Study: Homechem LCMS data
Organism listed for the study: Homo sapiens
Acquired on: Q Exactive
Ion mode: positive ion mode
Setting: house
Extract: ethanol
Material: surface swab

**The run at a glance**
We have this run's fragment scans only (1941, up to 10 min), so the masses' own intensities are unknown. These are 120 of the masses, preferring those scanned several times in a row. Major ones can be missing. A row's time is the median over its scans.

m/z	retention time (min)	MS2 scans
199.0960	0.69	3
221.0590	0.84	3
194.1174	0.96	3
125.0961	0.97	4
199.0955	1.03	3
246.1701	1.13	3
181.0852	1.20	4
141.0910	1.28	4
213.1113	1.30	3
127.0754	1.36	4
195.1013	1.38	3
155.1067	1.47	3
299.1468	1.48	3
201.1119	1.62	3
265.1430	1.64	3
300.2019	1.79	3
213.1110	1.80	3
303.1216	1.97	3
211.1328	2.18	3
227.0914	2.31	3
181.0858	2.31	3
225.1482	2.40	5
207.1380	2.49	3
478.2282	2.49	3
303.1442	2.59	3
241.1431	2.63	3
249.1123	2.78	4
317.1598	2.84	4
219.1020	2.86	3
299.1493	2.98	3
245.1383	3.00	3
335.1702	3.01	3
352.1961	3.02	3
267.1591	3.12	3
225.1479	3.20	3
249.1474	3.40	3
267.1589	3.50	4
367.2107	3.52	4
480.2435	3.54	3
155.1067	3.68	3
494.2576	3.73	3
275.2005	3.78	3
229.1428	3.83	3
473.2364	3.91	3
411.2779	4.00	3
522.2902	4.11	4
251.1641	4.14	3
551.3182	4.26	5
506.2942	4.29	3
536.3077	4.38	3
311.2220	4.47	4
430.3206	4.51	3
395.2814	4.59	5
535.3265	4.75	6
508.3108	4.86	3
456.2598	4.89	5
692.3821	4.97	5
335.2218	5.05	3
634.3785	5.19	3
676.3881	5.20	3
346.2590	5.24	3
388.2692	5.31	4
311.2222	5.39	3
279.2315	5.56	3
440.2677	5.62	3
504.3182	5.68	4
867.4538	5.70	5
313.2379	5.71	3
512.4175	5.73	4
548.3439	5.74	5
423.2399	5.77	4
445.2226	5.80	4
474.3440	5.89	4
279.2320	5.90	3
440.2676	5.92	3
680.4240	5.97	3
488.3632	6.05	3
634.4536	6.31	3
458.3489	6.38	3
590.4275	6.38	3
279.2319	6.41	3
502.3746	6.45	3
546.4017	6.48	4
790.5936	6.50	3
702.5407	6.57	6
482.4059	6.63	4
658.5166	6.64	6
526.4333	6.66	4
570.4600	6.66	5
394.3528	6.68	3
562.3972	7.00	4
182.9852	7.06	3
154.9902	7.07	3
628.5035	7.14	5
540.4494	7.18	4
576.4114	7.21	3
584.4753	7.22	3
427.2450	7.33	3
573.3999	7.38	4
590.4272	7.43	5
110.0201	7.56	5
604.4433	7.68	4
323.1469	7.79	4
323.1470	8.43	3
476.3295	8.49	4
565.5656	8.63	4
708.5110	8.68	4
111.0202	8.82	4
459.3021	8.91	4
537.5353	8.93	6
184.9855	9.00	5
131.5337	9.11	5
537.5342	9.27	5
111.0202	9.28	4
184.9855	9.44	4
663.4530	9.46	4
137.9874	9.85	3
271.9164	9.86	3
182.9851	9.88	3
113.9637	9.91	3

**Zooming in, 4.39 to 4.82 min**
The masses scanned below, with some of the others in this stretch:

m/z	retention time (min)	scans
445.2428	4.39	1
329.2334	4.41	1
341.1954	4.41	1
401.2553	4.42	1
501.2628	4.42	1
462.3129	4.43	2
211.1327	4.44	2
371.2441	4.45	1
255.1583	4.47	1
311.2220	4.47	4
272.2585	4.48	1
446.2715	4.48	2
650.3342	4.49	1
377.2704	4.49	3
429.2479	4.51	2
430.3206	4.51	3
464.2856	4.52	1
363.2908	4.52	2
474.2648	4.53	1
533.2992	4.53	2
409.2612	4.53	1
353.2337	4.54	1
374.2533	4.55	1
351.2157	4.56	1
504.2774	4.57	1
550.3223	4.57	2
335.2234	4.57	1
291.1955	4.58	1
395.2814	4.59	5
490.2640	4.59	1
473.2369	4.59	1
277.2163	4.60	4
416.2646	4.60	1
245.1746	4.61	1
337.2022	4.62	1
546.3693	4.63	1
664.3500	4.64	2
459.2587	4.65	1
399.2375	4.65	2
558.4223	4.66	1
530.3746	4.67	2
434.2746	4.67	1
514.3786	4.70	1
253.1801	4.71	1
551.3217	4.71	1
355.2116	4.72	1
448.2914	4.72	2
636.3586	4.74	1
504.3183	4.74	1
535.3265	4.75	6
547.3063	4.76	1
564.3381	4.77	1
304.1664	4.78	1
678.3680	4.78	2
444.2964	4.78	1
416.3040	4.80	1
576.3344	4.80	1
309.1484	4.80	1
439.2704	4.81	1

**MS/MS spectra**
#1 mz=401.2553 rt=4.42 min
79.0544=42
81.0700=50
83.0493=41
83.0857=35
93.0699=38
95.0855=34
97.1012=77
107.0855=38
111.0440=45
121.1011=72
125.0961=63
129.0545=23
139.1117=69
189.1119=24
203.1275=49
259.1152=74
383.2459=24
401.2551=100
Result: Fragments with one fitting formula: 139.1117 C9H15O+, 129.0545 C6H9O3+, 111.0440 C6H7O2+, 107.0855 C8H11+, 97.1012 C7H13+, 95.0855 C7H11+, 93.0699 C7H9+, 83.0857 C6H11+, 83.0493 C5H7O+, 81.0700 C6H9+, 79.0544 C6H7+.

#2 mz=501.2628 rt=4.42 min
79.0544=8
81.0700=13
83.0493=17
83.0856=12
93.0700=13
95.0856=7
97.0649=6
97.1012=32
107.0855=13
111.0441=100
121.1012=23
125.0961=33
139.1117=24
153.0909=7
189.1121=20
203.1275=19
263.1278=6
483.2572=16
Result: Fragments with one fitting formula: 139.1117 C9H15O+, 111.0441 C6H7O2+, 107.0855 C8H11+, 97.1012 C7H13+, 97.0649 C6H9O+, 95.0856 C7H11+, 93.0700 C7H9+, 83.0856 C6H11+, 83.0493 C5H7O+, 81.0700 C6H9+, 79.0544 C6H7+. Tentative formulas, best first: C32H37O5+, score 0.39.

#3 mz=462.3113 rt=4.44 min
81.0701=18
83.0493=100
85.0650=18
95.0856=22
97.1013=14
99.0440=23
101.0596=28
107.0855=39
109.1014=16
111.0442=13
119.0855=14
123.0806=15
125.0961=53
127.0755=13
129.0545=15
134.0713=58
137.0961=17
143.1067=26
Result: Tentative formulas, best first: C29H40N3O2+, score 0.59. Top candidate: [M+H]+ of C29H39N3O2. If C29H40N3O2+: assigned product ions: 143.1067 C8H15O2+, 137.0961 C9H13O+, 134.0713 C7H8N3+, 127.0755 C7H11O2+, 119.0855 C9H11+, 111.0442 C6H7O2+, 109.1014 C8H13+, 107.0855 C8H11+, 101.0596 C5H9O2+, 99.0440 C5H7O2+, 97.1013 C7H13+, 95.0856 C7H11+, 85.0650 C5H9O+, 83.0493 C5H7O+, 81.0701 C6H9+.

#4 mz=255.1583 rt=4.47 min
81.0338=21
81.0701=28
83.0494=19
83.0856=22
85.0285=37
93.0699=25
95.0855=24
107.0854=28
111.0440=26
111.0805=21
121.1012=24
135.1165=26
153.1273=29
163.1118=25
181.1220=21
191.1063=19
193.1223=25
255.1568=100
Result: Tentative formulas, best first: C14H23O4+, score 0.86. If C14H23O4+: assigned product ions: 193.1223 C12H17O2+, 191.1063 C12H15O2+, 181.1220 C11H17O2+, 163.1118 C11H15O+, 153.1273 C10H17O+, 135.1165 C10H15+, 111.0805 C7H11O+, 111.0440 C6H7O2+, 107.0854 C8H11+, 95.0855 C7H11+, 93.0699 C7H9+, 85.0285 C4H5O2+, 83.0856 C6H11+, 83.0494 C5H7O+, 81.0701 C6H9+, 81.0338 C5H5O+. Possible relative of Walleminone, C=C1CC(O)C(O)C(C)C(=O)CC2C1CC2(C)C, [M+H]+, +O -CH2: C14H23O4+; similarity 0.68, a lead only.

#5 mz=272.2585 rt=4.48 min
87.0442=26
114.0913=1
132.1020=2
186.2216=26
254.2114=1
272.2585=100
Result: [M]+ of C16H34NO2; probably 3-carboxypropyl-decyl-dimethylazanium, CCCCCCCCCC[N+](C)(C)CCCC(=O)O or a near isomer.
Peak assignments: 272.2585: C16H34NO2+ precursor; 186.2216: C12H28N+ (C4H6O2 lost); 132.1020: C6H14NO2+ (C10H20 lost); 114.0913: C6H12NO+ (C10H22O lost); 87.0442: C4H7O2+ (C12H27N lost)

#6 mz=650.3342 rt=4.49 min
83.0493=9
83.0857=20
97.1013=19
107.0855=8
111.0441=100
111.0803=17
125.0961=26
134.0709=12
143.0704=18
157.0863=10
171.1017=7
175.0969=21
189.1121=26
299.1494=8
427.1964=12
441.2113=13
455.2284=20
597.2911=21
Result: Fragments with one fitting formula: 171.1017 C9H15O3+, 157.0863 C8H13O3+, 143.0704 C7H11O3+, 134.0709 C7H8N3+, 111.0803 C7H11O+, 111.0441 C6H7O2+, 107.0855 C8H11+, 97.1013 C7H13+, 83.0857 C6H11+, 83.0493 C5H7O+. Tentative formulas, best first: C37H48NO9+, score 0.09; C38H44N5O5+, score 0.08.

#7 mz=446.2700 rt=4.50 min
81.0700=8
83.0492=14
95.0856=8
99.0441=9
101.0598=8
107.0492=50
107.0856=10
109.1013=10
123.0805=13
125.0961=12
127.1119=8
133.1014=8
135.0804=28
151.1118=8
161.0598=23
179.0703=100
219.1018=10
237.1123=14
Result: Fragments with one fitting formula: 151.1118 C10H15O+, 133.1014 C10H13+, 127.1119 C8H15O+, 109.1013 C8H13+, 107.0856 C8H11+, 107.0492 C7H7O+, 101.0598 C5H9O2+, 99.0441 C5H7O2+, 95.0856 C7H11+, 83.0492 C5H7O+, 81.0700 C6H9+. Tentative formulas, best first: C29H36NO3+, score 0.21.

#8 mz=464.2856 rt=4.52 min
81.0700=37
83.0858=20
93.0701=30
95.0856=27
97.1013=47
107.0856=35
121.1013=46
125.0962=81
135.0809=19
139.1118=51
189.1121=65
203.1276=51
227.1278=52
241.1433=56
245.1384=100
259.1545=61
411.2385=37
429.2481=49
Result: Best ion formula, uncertain: C22H42NO9+.
Peak assignments: 429.2481: C22H37O8+ (H2O + NH3 lost); 411.2385: C22H35O7+ (2 H2O + NH3 lost); 259.1545: C13H23O5+; 245.1384: C12H21O5+; 241.1433: C13H21O4+; 227.1278: C12H19O4+; 203.1276: C10H19O4+; 189.1121: C9H17O4+; 139.1118: C9H15O+; 107.0856: C8H11+; 97.1013: C7H13+; 95.0856: C7H11+; 93.0701: C7H9+; 83.0858: C6H11+; 81.0700: C6H9+

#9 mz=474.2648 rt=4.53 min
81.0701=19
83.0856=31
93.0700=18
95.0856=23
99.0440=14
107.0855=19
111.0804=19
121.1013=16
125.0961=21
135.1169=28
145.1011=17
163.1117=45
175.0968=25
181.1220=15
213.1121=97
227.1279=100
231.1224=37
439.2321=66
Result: Fragments with one fitting formula: 163.1117 C11H15O+, 145.1011 C11H13+, 135.1169 C10H15+, 111.0804 C7H11O+, 107.0855 C8H11+, 99.0440 C5H7O2+, 95.0856 C7H11+, 93.0700 C7H9+, 83.0856 C6H11+, 81.0701 C6H9+.

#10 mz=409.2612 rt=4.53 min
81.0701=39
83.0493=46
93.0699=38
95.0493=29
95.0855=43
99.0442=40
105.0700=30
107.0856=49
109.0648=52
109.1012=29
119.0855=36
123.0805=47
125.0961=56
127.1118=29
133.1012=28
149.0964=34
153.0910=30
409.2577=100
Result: Tentative formulas, best first: C20H41O6S+, score 0.85. Top candidate: [M+H]+ of C20H40O6S. If C20H41O6S+: peaks explained: 153.0910 C9H13O2+, 149.0964 C10H13O+, 133.1012 C10H13+, 127.1118 C8H15O+, 119.0855 C9H11+, 109.1012 C8H13+, 109.0648 C7H9O+, 107.0856 C8H11+, 105.0700 C8H9+, 99.0442 C5H7O2+, 95.0855 C7H11+, 95.0493 C6H7O+, 93.0699 C7H9+, 83.0493 C5H7O+, 81.0701 C6H9+.

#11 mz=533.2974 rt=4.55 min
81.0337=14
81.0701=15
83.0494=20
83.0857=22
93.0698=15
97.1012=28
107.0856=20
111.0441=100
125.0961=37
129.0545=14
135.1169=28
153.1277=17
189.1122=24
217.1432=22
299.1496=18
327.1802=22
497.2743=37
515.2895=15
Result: Tentative formulas, best first: C26H45O11+, score 0.58; C27H41N4O7+, score 0.40. If C26H45O11+: assigned ions: 497.2743 C26H41O9+, 327.1802 C17H27O6+, 299.1496 C15H23O6+, 217.1432 C11H21O4+, 189.1122 C9H17O4+, 153.1277 C10H17O+, 135.1169 C10H15+, 129.0545 C6H9O3+, 111.0441 C6H7O2+, 107.0856 C8H11+, 97.1012 C7H13+, 93.0698 C7H9+, 83.0857 C6H11+, 83.0494 C5H7O+, 81.0701 C6H9+, 81.0337 C5H5O+.

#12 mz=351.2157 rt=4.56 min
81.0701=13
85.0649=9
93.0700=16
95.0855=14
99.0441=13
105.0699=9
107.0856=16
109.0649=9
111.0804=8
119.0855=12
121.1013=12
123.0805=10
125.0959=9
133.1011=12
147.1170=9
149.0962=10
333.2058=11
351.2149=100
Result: Ion C20H31O5+, likely [M+H]+ of C20H30O5; structure open.
Peak assignments: 351.2149: C20H31O5+ precursor; 333.2058: C20H29O4+ (H2O lost); 149.0962: C10H13O+; 147.1170: C11H15+; 133.1011: C10H13+; 119.0855: C9H11+; 111.0804: C7H11O+; 109.0649: C7H9O+; 107.0856: C8H11+; 105.0699: C8H9+; 99.0441: C5H7O2+; 95.0855: C7H11+; 93.0700: C7H9+; 85.0649: C5H9O+; 81.0701: C6H9+

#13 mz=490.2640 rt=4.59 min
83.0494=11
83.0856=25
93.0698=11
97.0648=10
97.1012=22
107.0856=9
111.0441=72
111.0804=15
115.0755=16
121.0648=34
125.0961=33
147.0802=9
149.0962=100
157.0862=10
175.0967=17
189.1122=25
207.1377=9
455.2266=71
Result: Best ion formula, uncertain: C23H40NO10+. This spectrum alone may not be enough to confirm it.
Peak assignments: 455.2266: C23H35O9+ (H2O + NH3 lost); 207.1377: C13H19O2+; 189.1122: C9H17O4+; 175.0967: C8H15O4+; 157.0862: C8H13O3+; 149.0962: C10H13O+; 147.0802: C10H11O+; 121.0648: C8H9O+; 115.0755: C6H11O2+; 111.0804: C7H11O+; 111.0441: C6H7O2+; 107.0856: C8H11+; 97.1012: C7H13+; 97.0648: C6H9O+; 93.0698: C7H9+; 83.0856: C6H11+; 83.0494: C5H7O+

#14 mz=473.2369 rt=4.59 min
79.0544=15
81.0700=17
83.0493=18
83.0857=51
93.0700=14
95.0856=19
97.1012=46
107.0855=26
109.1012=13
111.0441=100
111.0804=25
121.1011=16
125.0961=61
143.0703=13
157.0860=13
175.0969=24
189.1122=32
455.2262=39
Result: Best ion formula, uncertain: C23H37O10+.
Ranked candidates for C23H36O10 [M+H]+: O=C(O)CCCCCCCC(=O)OC1COC2C(OC(=O)CCCCCCC(=O)O)COC12 (in silico) (13%); something else (87%)
Peak assignments: 455.2262: C23H35O9+ (H2O lost); 189.1122: C9H17O4+; 175.0969: C8H15O4+; 157.0860: C8H13O3+; 143.0703: C7H11O3+; 111.0804: C7H11O+; 111.0441: C6H7O2+; 109.1012: C8H13+; 107.0855: C8H11+; 97.1012: C7H13+; 95.0856: C7H11+; 93.0700: C7H9+; 83.0857: C6H11+; 83.0493: C5H7O+; 81.0700: C6H9+; 79.0544: C6H7+

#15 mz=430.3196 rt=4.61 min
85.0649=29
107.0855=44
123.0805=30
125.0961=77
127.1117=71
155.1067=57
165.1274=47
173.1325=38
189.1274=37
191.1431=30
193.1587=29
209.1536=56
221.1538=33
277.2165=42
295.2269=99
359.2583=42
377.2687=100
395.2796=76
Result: Fragments with one fitting formula: 173.1325 C13H17+, 165.1274 C11H17O+, 155.1067 C9H15O2+, 127.1117 C8H15O+, 107.0855 C8H11+, 85.0649 C5H9O+.

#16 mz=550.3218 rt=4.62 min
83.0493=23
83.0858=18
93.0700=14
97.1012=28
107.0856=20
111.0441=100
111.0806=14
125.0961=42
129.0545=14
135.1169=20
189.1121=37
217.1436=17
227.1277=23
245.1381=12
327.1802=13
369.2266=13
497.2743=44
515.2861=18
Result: Ion C26H48NO11+, likely [M+NH4]+ of C26H44O11; structure open.
Peak assignments: 515.2861: C26H43O10+ (H2O + NH3 lost); 497.2743: C26H41O9+ (2 H2O + NH3 lost); 369.2266: C20H33O6+ (C6H15NO5 lost); 327.1802: C17H27O6+; 245.1381: C12H21O5+; 227.1277: C12H19O4+; 217.1436: C11H21O4+; 189.1121: C9H17O4+; 135.1169: C10H15+; 129.0545: C6H9O3+; 111.0806: C7H11O+; 111.0441: C6H7O2+; 107.0856: C8H11+; 97.1012: C7H13+; 93.0700: C7H9+; 83.0858: C6H11+; 83.0493: C5H7O+

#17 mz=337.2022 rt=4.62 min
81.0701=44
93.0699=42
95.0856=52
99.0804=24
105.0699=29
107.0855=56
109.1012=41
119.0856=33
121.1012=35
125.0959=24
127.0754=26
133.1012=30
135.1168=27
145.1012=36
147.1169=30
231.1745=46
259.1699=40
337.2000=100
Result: Composition C19H29O5+; not identified further. This ion alone may not settle the call.
Peak assignments: 337.2000: C19H29O5+ precursor; 259.1699: C17H23O2+ (C2H6O3 lost); 231.1745: C16H23O+ (C3H6O4 lost); 147.1169: C11H15+ (C8H14O5 lost); 145.1012: C11H13+ (C8H16O5 lost); 135.1168: C10H15+; 133.1012: C10H13+; 127.0754: C7H11O2+; 119.0856: C9H11+; 109.1012: C8H13+; 107.0855: C8H11+; 105.0699: C8H9+; 99.0804: C6H11O+; 95.0856: C7H11+; 93.0699: C7H9+; 81.0701: C6H9+

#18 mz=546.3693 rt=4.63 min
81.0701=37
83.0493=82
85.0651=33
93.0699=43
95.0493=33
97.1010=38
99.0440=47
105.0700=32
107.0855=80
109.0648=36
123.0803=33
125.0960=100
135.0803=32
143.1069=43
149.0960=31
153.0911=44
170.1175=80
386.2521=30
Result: Fragments with one fitting formula: 170.1175 C9H16NO2+, 153.0911 C9H13O2+, 149.0960 C10H13O+, 143.1069 C8H15O2+, 109.0648 C7H9O+, 107.0855 C8H11+, 105.0700 C8H9+, 99.0440 C5H7O2+, 97.1010 C7H13+, 95.0493 C6H7O+, 93.0699 C7H9+, 85.0651 C5H9O+, 83.0493 C5H7O+, 81.0701 C6H9+. Tentative formulas, best first: C34H48N3O3+, score 0.49.

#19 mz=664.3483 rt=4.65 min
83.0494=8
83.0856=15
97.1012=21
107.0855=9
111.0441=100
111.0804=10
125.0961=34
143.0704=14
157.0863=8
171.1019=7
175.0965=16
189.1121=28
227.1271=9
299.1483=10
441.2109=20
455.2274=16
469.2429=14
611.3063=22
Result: Tentative formulas, best first: C38H50NO9+, score 0.59. Top candidate: [M+H]+ of C38H49NO9. If C38H50NO9+: fragments: 469.2429 C24H37O9+, 455.2274 C23H35O9+, 441.2109 C22H33O9+, 299.1483 C15H23O6+, 227.1271 C12H19O4+, 189.1121 C9H17O4+, 175.0965 C8H15O4+, 171.1019 C9H15O3+, 157.0863 C8H13O3+, 143.0704 C7H11O3+, 111.0804 C7H11O+, 111.0441 C6H7O2+, 107.0855 C8H11+, 97.1012 C7H13+, 83.0856 C6H11+, 83.0494 C5H7O+.

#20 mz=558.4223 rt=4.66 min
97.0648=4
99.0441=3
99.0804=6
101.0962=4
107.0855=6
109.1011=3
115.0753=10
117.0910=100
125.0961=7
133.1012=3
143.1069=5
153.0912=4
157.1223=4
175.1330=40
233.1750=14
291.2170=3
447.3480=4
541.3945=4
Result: Tentatively PPG (9), CC(O)COC(C)COC(C)COC(C)COC(C)COC(C)COC(C)COC(C)COC(C)CO (C27H56O10, [M+NH4]+).
Ranked candidates for C27H56O10 [M+NH4]+: PPG (9), CC(O)COC(C)COC(C)COC(C)COC(C)COC(C)COC(C)COC(C)COC(C)CO (64%); something else (36%)
Peak assignments: 541.3945: C27H57O10+ (NH3 lost); 233.1750: C12H25O4+; 175.1330: C9H19O3+; 143.1069: C8H15O2+; 117.0910: C6H13O2+; 115.0753: C6H11O2+; 107.0855: C8H11+; 99.0804: C6H11O+

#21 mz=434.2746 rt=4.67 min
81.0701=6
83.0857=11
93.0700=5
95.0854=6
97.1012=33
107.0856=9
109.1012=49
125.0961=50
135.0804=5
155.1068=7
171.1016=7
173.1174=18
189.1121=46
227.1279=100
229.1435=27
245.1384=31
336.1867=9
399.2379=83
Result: Ion C21H40NO8+, likely [M+NH4]+ of C21H36O8; structure open.
Peak assignments: 399.2379: C21H35O7+ (H2O + NH3 lost); 245.1384: C12H21O5+ (C9H19NO3 lost); 229.1435: C12H21O4+; 227.1279: C12H19O4+; 189.1121: C9H17O4+; 173.1174: C9H17O3+; 171.1016: C9H15O3+; 155.1068: C9H15O2+; 109.1012: C8H13+; 107.0856: C8H11+; 97.1012: C7H13+; 95.0854: C7H11+; 93.0700: C7H9+; 83.0857: C6H11+; 81.0701: C6H9+

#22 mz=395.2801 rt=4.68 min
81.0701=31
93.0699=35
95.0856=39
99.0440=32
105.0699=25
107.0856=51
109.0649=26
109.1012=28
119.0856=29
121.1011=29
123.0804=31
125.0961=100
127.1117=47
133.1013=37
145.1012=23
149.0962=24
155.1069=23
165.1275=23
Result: Ion C23H39O5+, likely [M+H]+ of C23H38O5; structure open. This scan alone may not settle the call.
Peak assignments: 165.1275: C11H17O+; 155.1069: C9H15O2+; 149.0962: C10H13O+; 145.1012: C11H13+; 133.1013: C10H13+; 127.1117: C8H15O+; 119.0856: C9H11+; 109.1012: C8H13+; 109.0649: C7H9O+; 107.0856: C8H11+; 105.0699: C8H9+; 99.0440: C5H7O2+; 95.0856: C7H11+; 93.0699: C7H9+; 81.0701: C6H9+

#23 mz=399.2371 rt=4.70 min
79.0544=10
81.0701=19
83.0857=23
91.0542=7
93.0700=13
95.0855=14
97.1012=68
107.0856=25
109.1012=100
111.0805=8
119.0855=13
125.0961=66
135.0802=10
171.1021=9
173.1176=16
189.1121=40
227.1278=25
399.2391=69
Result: Comes out with scan 21, and together they fit one molecule, C21H36O8, as [M+NH4]+ there and [M+H-H2O]+ here. The ion is then C21H35O7+.
Peak assignments: 399.2391: C21H35O7+ precursor; 227.1278: C12H19O4+ (C9H16O3 lost); 189.1121: C9H17O4+; 173.1176: C9H17O3+; 171.1021: C9H15O3+; 119.0855: C9H11+; 111.0805: C7H11O+; 109.1012: C8H13+; 107.0856: C8H11+; 97.1012: C7H13+; 95.0855: C7H11+; 93.0700: C7H9+; 91.0542: C7H7+; 83.0857: C6H11+; 81.0701: C6H9+; 79.0544: C6H7+

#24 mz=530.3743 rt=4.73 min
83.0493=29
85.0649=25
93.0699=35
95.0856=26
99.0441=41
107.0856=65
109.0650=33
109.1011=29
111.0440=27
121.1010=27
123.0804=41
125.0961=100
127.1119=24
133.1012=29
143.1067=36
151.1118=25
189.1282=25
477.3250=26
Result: Fragments with one fitting formula: 151.1118 C10H15O+, 143.1067 C8H15O2+, 133.1012 C10H13+, 127.1119 C8H15O+, 111.0440 C6H7O2+, 109.1011 C8H13+, 109.0650 C7H9O+, 107.0856 C8H11+, 99.0441 C5H7O2+, 95.0856 C7H11+, 93.0699 C7H9+, 85.0649 C5H9O+, 83.0493 C5H7O+. Tentative formulas, best first: C34H48N3O2+, score 0.20.

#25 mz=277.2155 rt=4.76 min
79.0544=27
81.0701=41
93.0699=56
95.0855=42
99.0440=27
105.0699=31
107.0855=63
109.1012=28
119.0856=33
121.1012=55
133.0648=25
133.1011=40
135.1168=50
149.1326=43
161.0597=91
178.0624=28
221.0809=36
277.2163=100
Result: Composition C18H29O2+; not identified further.
Peak assignments: 277.2163: C18H29O2+ precursor; 149.1326: C11H17+ (C7H12O2 lost); 135.1168: C10H15+ (C8H14O2 lost); 133.1011: C10H13+ (C8H16O2 lost); 133.0648: C9H9O+ (C9H20O lost); 119.0856: C9H11+ (C9H18O2 lost); 109.1012: C8H13+ (C10H16O2 lost); 107.0855: C8H11+ (C10H18O2 lost); 105.0699: C8H9+ (C10H20O2 lost); 99.0440: C5H7O2+ (C13H22 lost); 95.0855: C7H11+ (C11H18O2 lost); 93.0699: C7H9+ (C11H20O2 lost); 81.0701: C6H9+ (C12H20O2 lost); 79.0544: C6H7+ (C12H22O2 lost)

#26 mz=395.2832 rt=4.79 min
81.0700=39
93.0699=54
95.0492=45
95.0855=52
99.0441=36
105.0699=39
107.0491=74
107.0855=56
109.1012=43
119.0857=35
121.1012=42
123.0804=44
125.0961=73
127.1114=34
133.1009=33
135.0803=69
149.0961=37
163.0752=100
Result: Fragments with one fitting formula: 149.0961 C10H13O+, 133.1009 C10H13+, 127.1114 C8H15O+, 119.0857 C9H11+, 109.1012 C8H13+, 107.0855 C8H11+, 107.0491 C7H7O+, 105.0699 C8H9+, 99.0441 C5H7O2+, 95.0855 C7H11+, 95.0492 C6H7O+, 93.0699 C7H9+, 81.0700 C6H9+. Tentative formulas, best first: C20H43O5S+, score 0.10.

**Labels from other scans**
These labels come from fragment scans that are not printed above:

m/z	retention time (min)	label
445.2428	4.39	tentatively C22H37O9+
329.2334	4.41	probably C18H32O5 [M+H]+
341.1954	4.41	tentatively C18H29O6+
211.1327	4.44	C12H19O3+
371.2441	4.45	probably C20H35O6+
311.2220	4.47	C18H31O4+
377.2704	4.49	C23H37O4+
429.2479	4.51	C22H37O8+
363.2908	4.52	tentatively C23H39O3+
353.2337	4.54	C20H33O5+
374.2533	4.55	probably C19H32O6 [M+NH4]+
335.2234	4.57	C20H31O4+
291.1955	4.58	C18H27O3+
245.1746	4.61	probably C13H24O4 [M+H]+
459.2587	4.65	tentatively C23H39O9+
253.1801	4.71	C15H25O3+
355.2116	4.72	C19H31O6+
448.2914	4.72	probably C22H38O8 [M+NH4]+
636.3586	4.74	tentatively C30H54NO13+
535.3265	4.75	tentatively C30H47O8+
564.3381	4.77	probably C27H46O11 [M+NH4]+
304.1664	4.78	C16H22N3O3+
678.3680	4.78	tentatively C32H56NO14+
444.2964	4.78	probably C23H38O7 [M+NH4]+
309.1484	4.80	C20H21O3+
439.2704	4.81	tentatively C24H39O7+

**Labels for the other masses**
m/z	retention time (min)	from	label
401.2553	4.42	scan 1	unknown
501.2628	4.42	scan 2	unknown
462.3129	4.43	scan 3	unknown
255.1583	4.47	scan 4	unknown
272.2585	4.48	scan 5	likely 3-carboxypropyl-decyl-dimethylazanium or an isomer, C16H34NO2 [M]+, usually a lab contaminant
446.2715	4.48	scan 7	unknown
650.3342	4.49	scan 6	unknown
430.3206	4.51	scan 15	unknown
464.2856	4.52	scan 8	tentatively C22H42NO9+
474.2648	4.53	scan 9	unknown
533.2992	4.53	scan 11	unknown
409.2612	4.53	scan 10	unknown
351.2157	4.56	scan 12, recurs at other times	probably C20H30O5 [M+H]+ (perhaps background, or a peak's tail)
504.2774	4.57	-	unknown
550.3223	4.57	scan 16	probably C26H44O11 [M+NH4]+
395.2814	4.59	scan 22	probably C23H38O5 [M+H]+
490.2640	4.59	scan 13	tentatively C23H40NO10+
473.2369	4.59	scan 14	tentatively C23H37O10+
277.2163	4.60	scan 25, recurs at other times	C18H29O2+ (perhaps background, or a peak's tail)
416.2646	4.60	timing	probably [M+NH4]+ of the molecule that gives 399.2375 (C21H34O7)
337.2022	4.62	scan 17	probably C19H29O5+
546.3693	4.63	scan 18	unknown
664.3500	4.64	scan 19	unknown
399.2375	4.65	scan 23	probably C21H34O7 [M+H]+
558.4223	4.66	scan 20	tentatively PPG (9), C27H56O10 [M+NH4]+, usually a lab contaminant
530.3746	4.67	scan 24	unknown
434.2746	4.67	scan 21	probably C21H36O8 [M+NH4]+
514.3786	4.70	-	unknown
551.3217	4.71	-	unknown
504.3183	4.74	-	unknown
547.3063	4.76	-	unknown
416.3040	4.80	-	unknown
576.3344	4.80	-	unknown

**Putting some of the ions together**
- At 4.65 min, 2 masses probably come from one molecule, C21H34O7: 399.2375 [M+H]+ and 416.2646 [M+NH4]+.